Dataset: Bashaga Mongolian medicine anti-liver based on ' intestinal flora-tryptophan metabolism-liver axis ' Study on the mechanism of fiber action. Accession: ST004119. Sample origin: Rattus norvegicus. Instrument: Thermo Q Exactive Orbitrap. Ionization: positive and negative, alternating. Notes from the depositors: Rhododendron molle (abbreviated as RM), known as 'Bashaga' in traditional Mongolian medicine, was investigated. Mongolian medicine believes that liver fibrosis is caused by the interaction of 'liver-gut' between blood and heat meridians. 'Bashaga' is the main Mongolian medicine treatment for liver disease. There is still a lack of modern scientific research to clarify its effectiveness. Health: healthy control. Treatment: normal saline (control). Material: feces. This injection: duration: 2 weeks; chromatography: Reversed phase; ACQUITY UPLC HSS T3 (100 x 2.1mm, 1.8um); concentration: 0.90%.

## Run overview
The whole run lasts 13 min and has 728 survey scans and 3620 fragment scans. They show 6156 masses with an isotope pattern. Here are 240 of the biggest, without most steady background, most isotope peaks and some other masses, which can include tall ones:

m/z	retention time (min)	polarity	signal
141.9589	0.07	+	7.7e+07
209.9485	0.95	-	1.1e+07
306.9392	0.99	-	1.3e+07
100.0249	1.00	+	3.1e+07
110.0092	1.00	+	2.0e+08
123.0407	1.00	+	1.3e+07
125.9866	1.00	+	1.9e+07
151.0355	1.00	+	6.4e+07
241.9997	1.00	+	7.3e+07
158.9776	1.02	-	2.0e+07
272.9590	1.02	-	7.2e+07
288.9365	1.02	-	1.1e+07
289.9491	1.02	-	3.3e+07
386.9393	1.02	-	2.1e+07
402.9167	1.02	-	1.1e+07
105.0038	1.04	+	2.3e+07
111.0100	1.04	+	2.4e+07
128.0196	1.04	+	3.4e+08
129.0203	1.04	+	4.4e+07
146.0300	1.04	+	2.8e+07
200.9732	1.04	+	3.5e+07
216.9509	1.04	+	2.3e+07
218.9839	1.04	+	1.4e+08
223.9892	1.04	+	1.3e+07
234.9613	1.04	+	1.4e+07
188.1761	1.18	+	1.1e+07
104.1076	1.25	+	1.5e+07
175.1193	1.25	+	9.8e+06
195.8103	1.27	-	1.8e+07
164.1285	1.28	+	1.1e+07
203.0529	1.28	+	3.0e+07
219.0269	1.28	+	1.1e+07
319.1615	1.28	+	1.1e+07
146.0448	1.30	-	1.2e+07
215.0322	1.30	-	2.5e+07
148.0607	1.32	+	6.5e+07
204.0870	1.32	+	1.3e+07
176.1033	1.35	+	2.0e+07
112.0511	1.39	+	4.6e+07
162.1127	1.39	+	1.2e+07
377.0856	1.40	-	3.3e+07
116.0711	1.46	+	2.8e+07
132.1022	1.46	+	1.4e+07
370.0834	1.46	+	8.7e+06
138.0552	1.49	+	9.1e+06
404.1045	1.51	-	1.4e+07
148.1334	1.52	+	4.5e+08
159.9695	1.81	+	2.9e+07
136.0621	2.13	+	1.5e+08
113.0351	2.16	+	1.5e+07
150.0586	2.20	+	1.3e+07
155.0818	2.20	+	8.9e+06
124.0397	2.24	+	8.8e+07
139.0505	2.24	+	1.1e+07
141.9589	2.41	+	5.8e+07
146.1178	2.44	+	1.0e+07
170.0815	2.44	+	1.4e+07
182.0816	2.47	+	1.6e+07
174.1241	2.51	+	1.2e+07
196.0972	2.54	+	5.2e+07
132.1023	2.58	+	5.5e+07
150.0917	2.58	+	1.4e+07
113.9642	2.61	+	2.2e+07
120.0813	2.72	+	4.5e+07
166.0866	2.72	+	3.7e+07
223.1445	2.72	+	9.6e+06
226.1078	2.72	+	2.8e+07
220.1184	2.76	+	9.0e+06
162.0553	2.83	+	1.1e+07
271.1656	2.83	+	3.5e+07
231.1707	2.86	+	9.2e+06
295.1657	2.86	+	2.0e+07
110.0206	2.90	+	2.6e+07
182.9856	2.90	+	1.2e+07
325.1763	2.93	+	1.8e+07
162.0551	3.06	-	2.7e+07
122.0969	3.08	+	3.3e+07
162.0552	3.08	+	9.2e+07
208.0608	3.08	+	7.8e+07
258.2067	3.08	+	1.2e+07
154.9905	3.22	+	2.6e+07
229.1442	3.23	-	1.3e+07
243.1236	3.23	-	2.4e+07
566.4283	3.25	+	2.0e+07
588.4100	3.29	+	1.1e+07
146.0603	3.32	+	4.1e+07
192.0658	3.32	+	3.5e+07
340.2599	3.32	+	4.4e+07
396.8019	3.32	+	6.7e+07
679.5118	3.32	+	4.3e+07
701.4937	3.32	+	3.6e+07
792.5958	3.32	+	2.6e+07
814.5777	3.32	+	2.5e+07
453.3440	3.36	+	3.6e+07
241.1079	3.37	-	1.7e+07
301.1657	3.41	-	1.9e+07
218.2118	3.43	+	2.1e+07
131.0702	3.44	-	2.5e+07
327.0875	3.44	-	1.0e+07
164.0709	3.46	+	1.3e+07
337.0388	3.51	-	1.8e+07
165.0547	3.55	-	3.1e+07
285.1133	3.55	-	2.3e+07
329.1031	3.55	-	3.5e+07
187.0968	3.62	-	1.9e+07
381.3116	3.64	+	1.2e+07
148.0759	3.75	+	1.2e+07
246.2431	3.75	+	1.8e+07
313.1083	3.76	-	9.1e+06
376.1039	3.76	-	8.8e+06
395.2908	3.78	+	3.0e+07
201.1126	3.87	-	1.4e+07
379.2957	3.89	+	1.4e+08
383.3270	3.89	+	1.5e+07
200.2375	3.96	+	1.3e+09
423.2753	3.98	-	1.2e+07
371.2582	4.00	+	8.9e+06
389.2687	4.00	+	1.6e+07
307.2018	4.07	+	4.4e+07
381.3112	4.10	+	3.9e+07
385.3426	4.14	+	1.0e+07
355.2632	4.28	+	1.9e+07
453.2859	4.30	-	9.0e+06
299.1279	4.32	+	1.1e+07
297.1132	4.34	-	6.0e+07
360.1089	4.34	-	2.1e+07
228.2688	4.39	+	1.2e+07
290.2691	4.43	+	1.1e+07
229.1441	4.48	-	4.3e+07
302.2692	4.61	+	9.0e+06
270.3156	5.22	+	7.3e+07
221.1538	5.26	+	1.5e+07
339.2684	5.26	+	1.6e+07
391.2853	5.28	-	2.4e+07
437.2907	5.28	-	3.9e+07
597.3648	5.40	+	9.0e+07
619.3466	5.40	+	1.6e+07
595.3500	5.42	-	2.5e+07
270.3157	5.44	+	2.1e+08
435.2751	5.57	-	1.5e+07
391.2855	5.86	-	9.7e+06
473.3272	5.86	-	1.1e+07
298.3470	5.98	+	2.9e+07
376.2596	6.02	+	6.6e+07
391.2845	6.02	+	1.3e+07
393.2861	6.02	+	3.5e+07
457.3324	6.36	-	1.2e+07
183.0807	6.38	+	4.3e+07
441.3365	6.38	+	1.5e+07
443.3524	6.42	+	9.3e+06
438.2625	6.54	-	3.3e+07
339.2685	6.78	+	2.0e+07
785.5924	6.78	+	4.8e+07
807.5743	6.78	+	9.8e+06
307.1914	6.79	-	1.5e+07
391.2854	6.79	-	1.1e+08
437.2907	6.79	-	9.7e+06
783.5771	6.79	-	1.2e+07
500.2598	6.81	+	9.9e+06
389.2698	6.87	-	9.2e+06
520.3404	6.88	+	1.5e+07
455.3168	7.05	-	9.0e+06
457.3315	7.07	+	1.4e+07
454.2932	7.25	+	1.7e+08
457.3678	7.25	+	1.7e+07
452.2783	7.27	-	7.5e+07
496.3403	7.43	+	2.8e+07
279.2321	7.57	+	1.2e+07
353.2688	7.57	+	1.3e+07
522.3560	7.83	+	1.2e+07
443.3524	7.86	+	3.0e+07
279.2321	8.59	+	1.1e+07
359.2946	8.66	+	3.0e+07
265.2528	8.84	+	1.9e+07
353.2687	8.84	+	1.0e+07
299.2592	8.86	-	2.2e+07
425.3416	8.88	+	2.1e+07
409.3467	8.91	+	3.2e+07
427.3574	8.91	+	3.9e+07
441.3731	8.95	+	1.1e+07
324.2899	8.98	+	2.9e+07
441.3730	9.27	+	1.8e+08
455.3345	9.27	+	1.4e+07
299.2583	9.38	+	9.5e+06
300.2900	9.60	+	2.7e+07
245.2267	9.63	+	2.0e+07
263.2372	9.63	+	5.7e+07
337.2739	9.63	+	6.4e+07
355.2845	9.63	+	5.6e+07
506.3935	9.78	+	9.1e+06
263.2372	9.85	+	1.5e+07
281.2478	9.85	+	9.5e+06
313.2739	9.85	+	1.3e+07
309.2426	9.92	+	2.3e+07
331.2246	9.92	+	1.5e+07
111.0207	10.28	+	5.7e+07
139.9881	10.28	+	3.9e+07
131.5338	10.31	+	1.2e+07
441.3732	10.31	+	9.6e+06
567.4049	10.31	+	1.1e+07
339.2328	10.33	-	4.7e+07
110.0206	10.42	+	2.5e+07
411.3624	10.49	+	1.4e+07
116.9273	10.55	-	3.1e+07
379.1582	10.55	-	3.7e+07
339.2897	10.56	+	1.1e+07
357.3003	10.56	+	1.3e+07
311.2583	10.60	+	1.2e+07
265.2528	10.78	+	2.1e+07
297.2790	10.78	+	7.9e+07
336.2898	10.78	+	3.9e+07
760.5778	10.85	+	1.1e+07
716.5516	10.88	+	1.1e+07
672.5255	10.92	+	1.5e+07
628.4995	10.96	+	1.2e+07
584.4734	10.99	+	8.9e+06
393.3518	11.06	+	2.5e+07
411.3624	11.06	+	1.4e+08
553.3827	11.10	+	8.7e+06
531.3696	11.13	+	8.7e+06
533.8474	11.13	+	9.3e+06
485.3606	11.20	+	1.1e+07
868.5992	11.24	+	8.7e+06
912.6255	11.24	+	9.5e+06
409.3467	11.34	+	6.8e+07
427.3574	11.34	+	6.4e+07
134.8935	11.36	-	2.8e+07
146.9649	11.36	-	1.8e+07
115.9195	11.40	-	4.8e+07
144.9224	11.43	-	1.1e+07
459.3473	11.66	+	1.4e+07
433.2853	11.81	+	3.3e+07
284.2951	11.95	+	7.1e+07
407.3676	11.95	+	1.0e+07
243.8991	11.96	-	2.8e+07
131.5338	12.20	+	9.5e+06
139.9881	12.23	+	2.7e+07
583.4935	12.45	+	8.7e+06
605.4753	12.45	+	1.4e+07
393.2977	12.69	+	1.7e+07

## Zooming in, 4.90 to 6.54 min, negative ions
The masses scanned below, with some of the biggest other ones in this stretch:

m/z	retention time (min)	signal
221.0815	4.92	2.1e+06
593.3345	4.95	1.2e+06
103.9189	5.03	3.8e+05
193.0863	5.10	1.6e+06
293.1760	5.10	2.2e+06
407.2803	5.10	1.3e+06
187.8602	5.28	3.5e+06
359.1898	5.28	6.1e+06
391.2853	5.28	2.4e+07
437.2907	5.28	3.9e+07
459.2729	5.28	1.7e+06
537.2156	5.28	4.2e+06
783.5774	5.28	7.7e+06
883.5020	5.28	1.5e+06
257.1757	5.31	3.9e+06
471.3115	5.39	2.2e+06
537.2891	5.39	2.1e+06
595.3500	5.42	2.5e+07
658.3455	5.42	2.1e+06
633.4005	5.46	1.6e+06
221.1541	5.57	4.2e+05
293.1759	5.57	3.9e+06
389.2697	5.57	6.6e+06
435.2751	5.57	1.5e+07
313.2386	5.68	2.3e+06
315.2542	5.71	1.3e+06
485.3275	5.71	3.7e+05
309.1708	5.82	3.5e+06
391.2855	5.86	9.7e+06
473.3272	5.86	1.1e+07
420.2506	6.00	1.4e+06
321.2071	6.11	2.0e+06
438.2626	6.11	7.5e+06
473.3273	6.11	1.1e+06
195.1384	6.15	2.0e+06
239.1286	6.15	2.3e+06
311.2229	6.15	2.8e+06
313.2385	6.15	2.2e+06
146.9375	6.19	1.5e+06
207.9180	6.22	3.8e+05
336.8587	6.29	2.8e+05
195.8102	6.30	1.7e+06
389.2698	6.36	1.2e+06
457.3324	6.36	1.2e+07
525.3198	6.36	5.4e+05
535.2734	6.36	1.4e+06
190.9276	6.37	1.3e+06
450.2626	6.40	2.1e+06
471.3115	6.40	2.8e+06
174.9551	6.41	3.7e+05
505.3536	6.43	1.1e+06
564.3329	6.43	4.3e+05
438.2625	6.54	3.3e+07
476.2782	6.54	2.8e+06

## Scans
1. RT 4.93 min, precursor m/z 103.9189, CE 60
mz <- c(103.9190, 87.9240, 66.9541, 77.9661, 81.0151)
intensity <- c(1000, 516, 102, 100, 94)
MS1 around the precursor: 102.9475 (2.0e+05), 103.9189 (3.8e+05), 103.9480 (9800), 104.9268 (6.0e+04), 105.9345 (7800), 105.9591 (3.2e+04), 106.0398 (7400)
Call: Reads as inorganic or metal-containing ion. Estimated probability 0.65.

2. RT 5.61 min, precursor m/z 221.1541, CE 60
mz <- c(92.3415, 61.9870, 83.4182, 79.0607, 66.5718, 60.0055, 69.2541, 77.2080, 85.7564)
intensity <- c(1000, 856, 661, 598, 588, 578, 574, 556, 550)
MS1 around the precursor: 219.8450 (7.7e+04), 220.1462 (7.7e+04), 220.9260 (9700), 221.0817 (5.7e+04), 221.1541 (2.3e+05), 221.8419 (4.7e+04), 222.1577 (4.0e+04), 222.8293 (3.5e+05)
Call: Ion formula probably C14H21O2-. Possibly formed in the source. Some main peaks are unassigned, so the spectrum may be mixed.

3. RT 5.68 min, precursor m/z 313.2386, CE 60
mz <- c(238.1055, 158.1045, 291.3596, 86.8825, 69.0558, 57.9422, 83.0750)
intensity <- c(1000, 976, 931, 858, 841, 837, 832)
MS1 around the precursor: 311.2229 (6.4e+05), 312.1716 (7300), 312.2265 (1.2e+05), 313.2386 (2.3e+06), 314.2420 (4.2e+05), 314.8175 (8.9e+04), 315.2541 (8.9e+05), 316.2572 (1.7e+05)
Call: Ion formula probably C18H33O4-. Some main peaks are unassigned, so the spectrum may be mixed.

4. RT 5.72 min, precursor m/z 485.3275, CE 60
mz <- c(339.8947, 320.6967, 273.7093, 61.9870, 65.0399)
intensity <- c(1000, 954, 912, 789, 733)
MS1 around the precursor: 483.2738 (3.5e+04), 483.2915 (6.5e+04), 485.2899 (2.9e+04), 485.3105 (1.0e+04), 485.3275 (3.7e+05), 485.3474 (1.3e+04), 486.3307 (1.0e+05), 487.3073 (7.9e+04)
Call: Ion formula probably C30H45O5-. Some main peaks are unassigned, so the spectrum may be mixed.

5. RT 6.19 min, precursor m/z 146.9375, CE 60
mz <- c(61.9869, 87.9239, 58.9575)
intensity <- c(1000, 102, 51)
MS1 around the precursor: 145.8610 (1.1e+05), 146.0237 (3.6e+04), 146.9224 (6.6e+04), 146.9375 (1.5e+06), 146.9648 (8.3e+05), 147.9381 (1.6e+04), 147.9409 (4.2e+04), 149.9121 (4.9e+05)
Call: Reads as inorganic or metal-containing ion. Estimated probability 0.80.

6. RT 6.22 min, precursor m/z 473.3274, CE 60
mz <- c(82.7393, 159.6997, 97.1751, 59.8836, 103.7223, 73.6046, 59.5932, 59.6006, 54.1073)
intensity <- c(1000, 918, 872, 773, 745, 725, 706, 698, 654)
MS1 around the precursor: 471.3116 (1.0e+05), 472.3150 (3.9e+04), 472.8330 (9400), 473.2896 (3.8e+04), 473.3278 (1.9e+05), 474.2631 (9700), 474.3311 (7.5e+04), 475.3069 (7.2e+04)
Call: Ion formula probably C29H45O5-. A better scan would help confirm this. Some main peaks are unassigned, so the spectrum may be mixed.

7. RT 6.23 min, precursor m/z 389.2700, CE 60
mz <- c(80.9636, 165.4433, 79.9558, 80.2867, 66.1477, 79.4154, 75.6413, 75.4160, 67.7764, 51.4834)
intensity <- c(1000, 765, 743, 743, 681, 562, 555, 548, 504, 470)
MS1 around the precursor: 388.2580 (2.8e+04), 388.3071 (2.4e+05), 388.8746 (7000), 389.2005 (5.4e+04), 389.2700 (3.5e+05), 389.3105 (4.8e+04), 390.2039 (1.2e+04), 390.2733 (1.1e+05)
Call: Ion formula probably C24H37O4-. A better scan would help confirm this. Some main peaks are unassigned, so the spectrum may be mixed.

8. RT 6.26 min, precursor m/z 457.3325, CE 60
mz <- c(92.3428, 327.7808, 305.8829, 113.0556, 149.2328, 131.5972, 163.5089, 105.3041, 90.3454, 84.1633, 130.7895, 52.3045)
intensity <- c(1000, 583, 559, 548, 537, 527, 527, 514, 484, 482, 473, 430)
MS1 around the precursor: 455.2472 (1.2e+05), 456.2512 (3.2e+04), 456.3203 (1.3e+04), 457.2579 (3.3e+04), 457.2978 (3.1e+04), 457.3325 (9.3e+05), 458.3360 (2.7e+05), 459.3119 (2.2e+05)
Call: Ion formula probably C29H45O4-. Some main peaks are unassigned, so the spectrum may be mixed.

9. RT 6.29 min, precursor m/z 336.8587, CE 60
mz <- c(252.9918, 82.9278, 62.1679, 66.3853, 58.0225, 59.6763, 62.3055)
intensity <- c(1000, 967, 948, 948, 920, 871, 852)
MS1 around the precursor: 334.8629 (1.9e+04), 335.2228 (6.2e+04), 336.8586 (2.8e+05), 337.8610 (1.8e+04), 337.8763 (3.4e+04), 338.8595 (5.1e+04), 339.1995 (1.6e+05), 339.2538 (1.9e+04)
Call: Reads as inorganic or metal-containing ion. A better scan would help confirm this. Estimated probability 0.78.

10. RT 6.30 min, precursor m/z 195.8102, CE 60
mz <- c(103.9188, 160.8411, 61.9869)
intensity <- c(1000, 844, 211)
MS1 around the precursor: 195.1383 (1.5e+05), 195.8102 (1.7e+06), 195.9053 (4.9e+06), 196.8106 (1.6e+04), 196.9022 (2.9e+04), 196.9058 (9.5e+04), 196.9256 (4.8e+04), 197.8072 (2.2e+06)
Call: Reads as inorganic or metal-containing ion. A better scan would help confirm this. Estimated probability 0.78. The spectrum may be mixed.

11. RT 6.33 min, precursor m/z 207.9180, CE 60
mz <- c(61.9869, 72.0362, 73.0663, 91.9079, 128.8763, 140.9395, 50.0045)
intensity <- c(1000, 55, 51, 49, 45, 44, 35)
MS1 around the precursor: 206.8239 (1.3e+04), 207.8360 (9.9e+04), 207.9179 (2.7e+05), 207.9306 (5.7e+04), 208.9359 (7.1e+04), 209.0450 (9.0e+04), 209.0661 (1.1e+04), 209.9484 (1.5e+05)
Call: Reads as inorganic or metal-containing ion. Estimated probability 0.65.

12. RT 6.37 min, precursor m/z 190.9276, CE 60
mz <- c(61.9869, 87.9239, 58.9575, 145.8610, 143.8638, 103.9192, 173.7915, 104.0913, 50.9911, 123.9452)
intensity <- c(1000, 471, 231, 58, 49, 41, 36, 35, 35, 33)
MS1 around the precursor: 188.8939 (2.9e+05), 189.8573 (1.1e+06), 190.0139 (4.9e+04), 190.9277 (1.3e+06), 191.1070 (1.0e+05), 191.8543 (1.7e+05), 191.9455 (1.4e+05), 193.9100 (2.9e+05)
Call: Reads as inorganic or metal-containing ion. Estimated probability 0.80.

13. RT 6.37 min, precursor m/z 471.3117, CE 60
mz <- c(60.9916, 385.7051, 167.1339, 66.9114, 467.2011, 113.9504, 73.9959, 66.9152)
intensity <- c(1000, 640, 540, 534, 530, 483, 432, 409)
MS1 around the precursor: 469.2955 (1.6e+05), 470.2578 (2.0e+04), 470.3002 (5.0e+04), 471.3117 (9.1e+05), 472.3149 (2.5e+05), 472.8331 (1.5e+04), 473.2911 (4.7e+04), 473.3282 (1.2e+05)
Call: Ion formula probably C29H43O5-. A better scan would help confirm this. Some main peaks are unassigned, so the spectrum may be mixed.

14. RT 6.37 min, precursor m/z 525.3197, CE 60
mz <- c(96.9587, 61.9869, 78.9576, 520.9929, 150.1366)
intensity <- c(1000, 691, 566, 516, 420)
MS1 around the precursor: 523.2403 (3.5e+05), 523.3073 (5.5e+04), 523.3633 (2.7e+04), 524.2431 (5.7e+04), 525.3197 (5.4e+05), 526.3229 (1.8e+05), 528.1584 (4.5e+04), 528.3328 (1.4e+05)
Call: Ion formula probably C30H46NaO6-. Another ion of the same compound would help confirm this. Some main peaks are unassigned, so the spectrum may be mixed.

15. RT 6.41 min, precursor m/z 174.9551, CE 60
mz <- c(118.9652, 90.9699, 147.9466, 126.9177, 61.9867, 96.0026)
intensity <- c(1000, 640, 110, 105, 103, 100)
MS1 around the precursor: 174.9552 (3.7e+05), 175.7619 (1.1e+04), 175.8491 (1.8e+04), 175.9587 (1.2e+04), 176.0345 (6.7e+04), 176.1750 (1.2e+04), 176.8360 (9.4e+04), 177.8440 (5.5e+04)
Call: Reads as inorganic or metal-containing ion. Estimated probability 0.80.

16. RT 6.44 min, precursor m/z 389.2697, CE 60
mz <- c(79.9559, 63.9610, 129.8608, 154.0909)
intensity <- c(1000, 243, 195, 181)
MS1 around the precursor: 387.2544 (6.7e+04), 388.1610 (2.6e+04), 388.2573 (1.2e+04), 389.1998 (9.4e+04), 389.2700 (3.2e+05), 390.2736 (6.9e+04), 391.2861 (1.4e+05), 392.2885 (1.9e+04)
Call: Ion formula probably C24H37O4-. Some main peaks are unassigned, so the spectrum may be mixed.

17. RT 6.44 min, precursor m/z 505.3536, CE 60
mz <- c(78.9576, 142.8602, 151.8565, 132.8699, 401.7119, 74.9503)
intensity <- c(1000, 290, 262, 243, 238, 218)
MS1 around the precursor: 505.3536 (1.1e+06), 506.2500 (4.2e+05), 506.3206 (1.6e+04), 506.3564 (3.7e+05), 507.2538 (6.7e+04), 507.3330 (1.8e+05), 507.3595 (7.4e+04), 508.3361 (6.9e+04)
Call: Ion formula probably C30H49O6-. A better scan would help confirm this. Some main peaks are unassigned, so the spectrum may be mixed.

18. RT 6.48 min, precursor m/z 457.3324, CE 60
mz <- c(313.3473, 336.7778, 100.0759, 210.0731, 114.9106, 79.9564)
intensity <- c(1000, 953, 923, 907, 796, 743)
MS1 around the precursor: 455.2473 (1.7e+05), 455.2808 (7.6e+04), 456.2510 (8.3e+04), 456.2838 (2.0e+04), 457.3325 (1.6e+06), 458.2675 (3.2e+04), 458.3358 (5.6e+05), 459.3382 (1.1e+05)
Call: Ion formula probably C29H45O4-. Some main peaks are unassigned, so the spectrum may be mixed.

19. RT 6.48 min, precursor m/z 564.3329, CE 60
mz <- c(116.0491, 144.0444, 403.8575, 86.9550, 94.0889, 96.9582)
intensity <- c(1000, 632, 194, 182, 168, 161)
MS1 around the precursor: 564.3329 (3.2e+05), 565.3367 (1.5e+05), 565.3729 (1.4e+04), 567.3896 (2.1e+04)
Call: Ion formula probably C27H51NO9P-. A better scan would help confirm this. Estimated probability 0.80.
Possible structures for C27H52NO9P [M-H]- (probability):
- CCCCCCCCCCCCCC(=O)OC(COC(=O)CCCCCCCNC(C)=O)COP(=O)(O)O, p=17%
- CCCCCCCCCCCCC(=O)OC(COC(=O)CCCCCCCCNC(C)=O)COP(=O)(O)O, p=8%
- CCCCCCCC(=O)OC(COC(=O)CCCCCCCCCCCCCNC(C)=O)COP(=O)(O)O, p=5%
- CCCCCCCCC(=O)OC(COC(=O)CCCCCCCCCCCCNC(C)=O)COP(=O)(O)O, p=3%
- something else, p=67%
Peak formulas, by exact mass:
- m/z 144.0444 C2H11NO4P-

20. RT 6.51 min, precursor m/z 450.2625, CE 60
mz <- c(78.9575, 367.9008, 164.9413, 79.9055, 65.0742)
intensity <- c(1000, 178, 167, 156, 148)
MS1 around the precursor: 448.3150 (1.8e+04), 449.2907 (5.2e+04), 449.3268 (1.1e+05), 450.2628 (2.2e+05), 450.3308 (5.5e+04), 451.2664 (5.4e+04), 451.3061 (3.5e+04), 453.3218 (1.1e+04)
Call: Ion formula probably C21H41NO7P-. A better scan would help confirm this. Some main peaks are unassigned, so the spectrum may be mixed.

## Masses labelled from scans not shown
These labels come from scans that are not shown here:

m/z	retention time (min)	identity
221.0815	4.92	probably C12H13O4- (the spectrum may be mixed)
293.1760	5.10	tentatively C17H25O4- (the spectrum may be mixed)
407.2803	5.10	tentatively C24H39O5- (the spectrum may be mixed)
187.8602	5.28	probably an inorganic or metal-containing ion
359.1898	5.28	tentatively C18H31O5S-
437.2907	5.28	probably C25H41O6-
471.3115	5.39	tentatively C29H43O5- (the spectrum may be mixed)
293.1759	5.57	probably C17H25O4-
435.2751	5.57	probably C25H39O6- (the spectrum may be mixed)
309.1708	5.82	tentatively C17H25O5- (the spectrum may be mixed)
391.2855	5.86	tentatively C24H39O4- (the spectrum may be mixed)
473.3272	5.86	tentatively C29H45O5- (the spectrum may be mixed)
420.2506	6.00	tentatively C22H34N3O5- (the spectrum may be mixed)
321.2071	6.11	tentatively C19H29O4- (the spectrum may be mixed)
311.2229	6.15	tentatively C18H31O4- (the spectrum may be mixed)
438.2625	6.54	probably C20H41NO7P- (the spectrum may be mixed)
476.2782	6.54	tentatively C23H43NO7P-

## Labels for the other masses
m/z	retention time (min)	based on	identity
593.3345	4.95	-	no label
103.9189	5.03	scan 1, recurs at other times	probably an inorganic or metal-containing ion (perhaps background, or a peak's tail)
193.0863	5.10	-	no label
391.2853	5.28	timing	probably [M-H]- of the molecule that gives 437.2907 (C24H40O4)
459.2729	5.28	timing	probably [M-H+HCOONa]- of the molecule that gives 437.2907 (C24H40O4)
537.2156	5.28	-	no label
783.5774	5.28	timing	probably [2M-H]- of the molecule that gives 437.2907 (C24H40O4)
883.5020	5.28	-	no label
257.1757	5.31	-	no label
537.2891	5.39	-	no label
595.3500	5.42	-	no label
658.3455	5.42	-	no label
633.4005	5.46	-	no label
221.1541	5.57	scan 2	tentatively C14H21O2- (the spectrum may be mixed)
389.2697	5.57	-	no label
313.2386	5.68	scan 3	tentatively C18H33O4- (the spectrum may be mixed)
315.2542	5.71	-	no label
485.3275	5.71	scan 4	tentatively C30H45O5- (the spectrum may be mixed)
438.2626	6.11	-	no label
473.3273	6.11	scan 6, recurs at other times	tentatively C29H45O5- (the spectrum may be mixed) (perhaps background, or a peak's tail)
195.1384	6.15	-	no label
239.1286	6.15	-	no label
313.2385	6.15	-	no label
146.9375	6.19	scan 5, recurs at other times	probably an inorganic or metal-containing ion (perhaps background, or a peak's tail)
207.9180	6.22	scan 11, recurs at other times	probably an inorganic or metal-containing ion (perhaps background, or a peak's tail)
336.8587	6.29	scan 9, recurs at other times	probably an inorganic or metal-containing ion (perhaps background, or a peak's tail)
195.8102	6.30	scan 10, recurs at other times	probably an inorganic or metal-containing ion (perhaps background, or a peak's tail)
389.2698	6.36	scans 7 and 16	tentatively C24H37O4- (the spectrum may be mixed)
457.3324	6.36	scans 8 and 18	tentatively C29H45O4- (the spectrum may be mixed)
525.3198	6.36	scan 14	tentatively C30H46NaO6- (the spectrum may be mixed)
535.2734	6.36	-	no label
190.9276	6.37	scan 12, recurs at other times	probably an inorganic or metal-containing ion (perhaps background, or a peak's tail)
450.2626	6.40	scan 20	tentatively C21H41NO7P- (the spectrum may be mixed)
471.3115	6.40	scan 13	tentatively C29H43O5- (the spectrum may be mixed)
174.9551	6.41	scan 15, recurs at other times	probably an inorganic or metal-containing ion (perhaps background, or a peak's tail)
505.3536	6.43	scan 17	tentatively C30H49O6- (the spectrum may be mixed)
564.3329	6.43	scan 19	tentatively C27H51NO9P-

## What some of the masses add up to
- At 5.28 min, 4 masses probably come from one molecule, C24H40O4: 437.2907 [M+HCOO]-, 391.2853 [M-H]-, 459.2729 [M-H+HCOONa]- and 783.5774 [2M-H]-.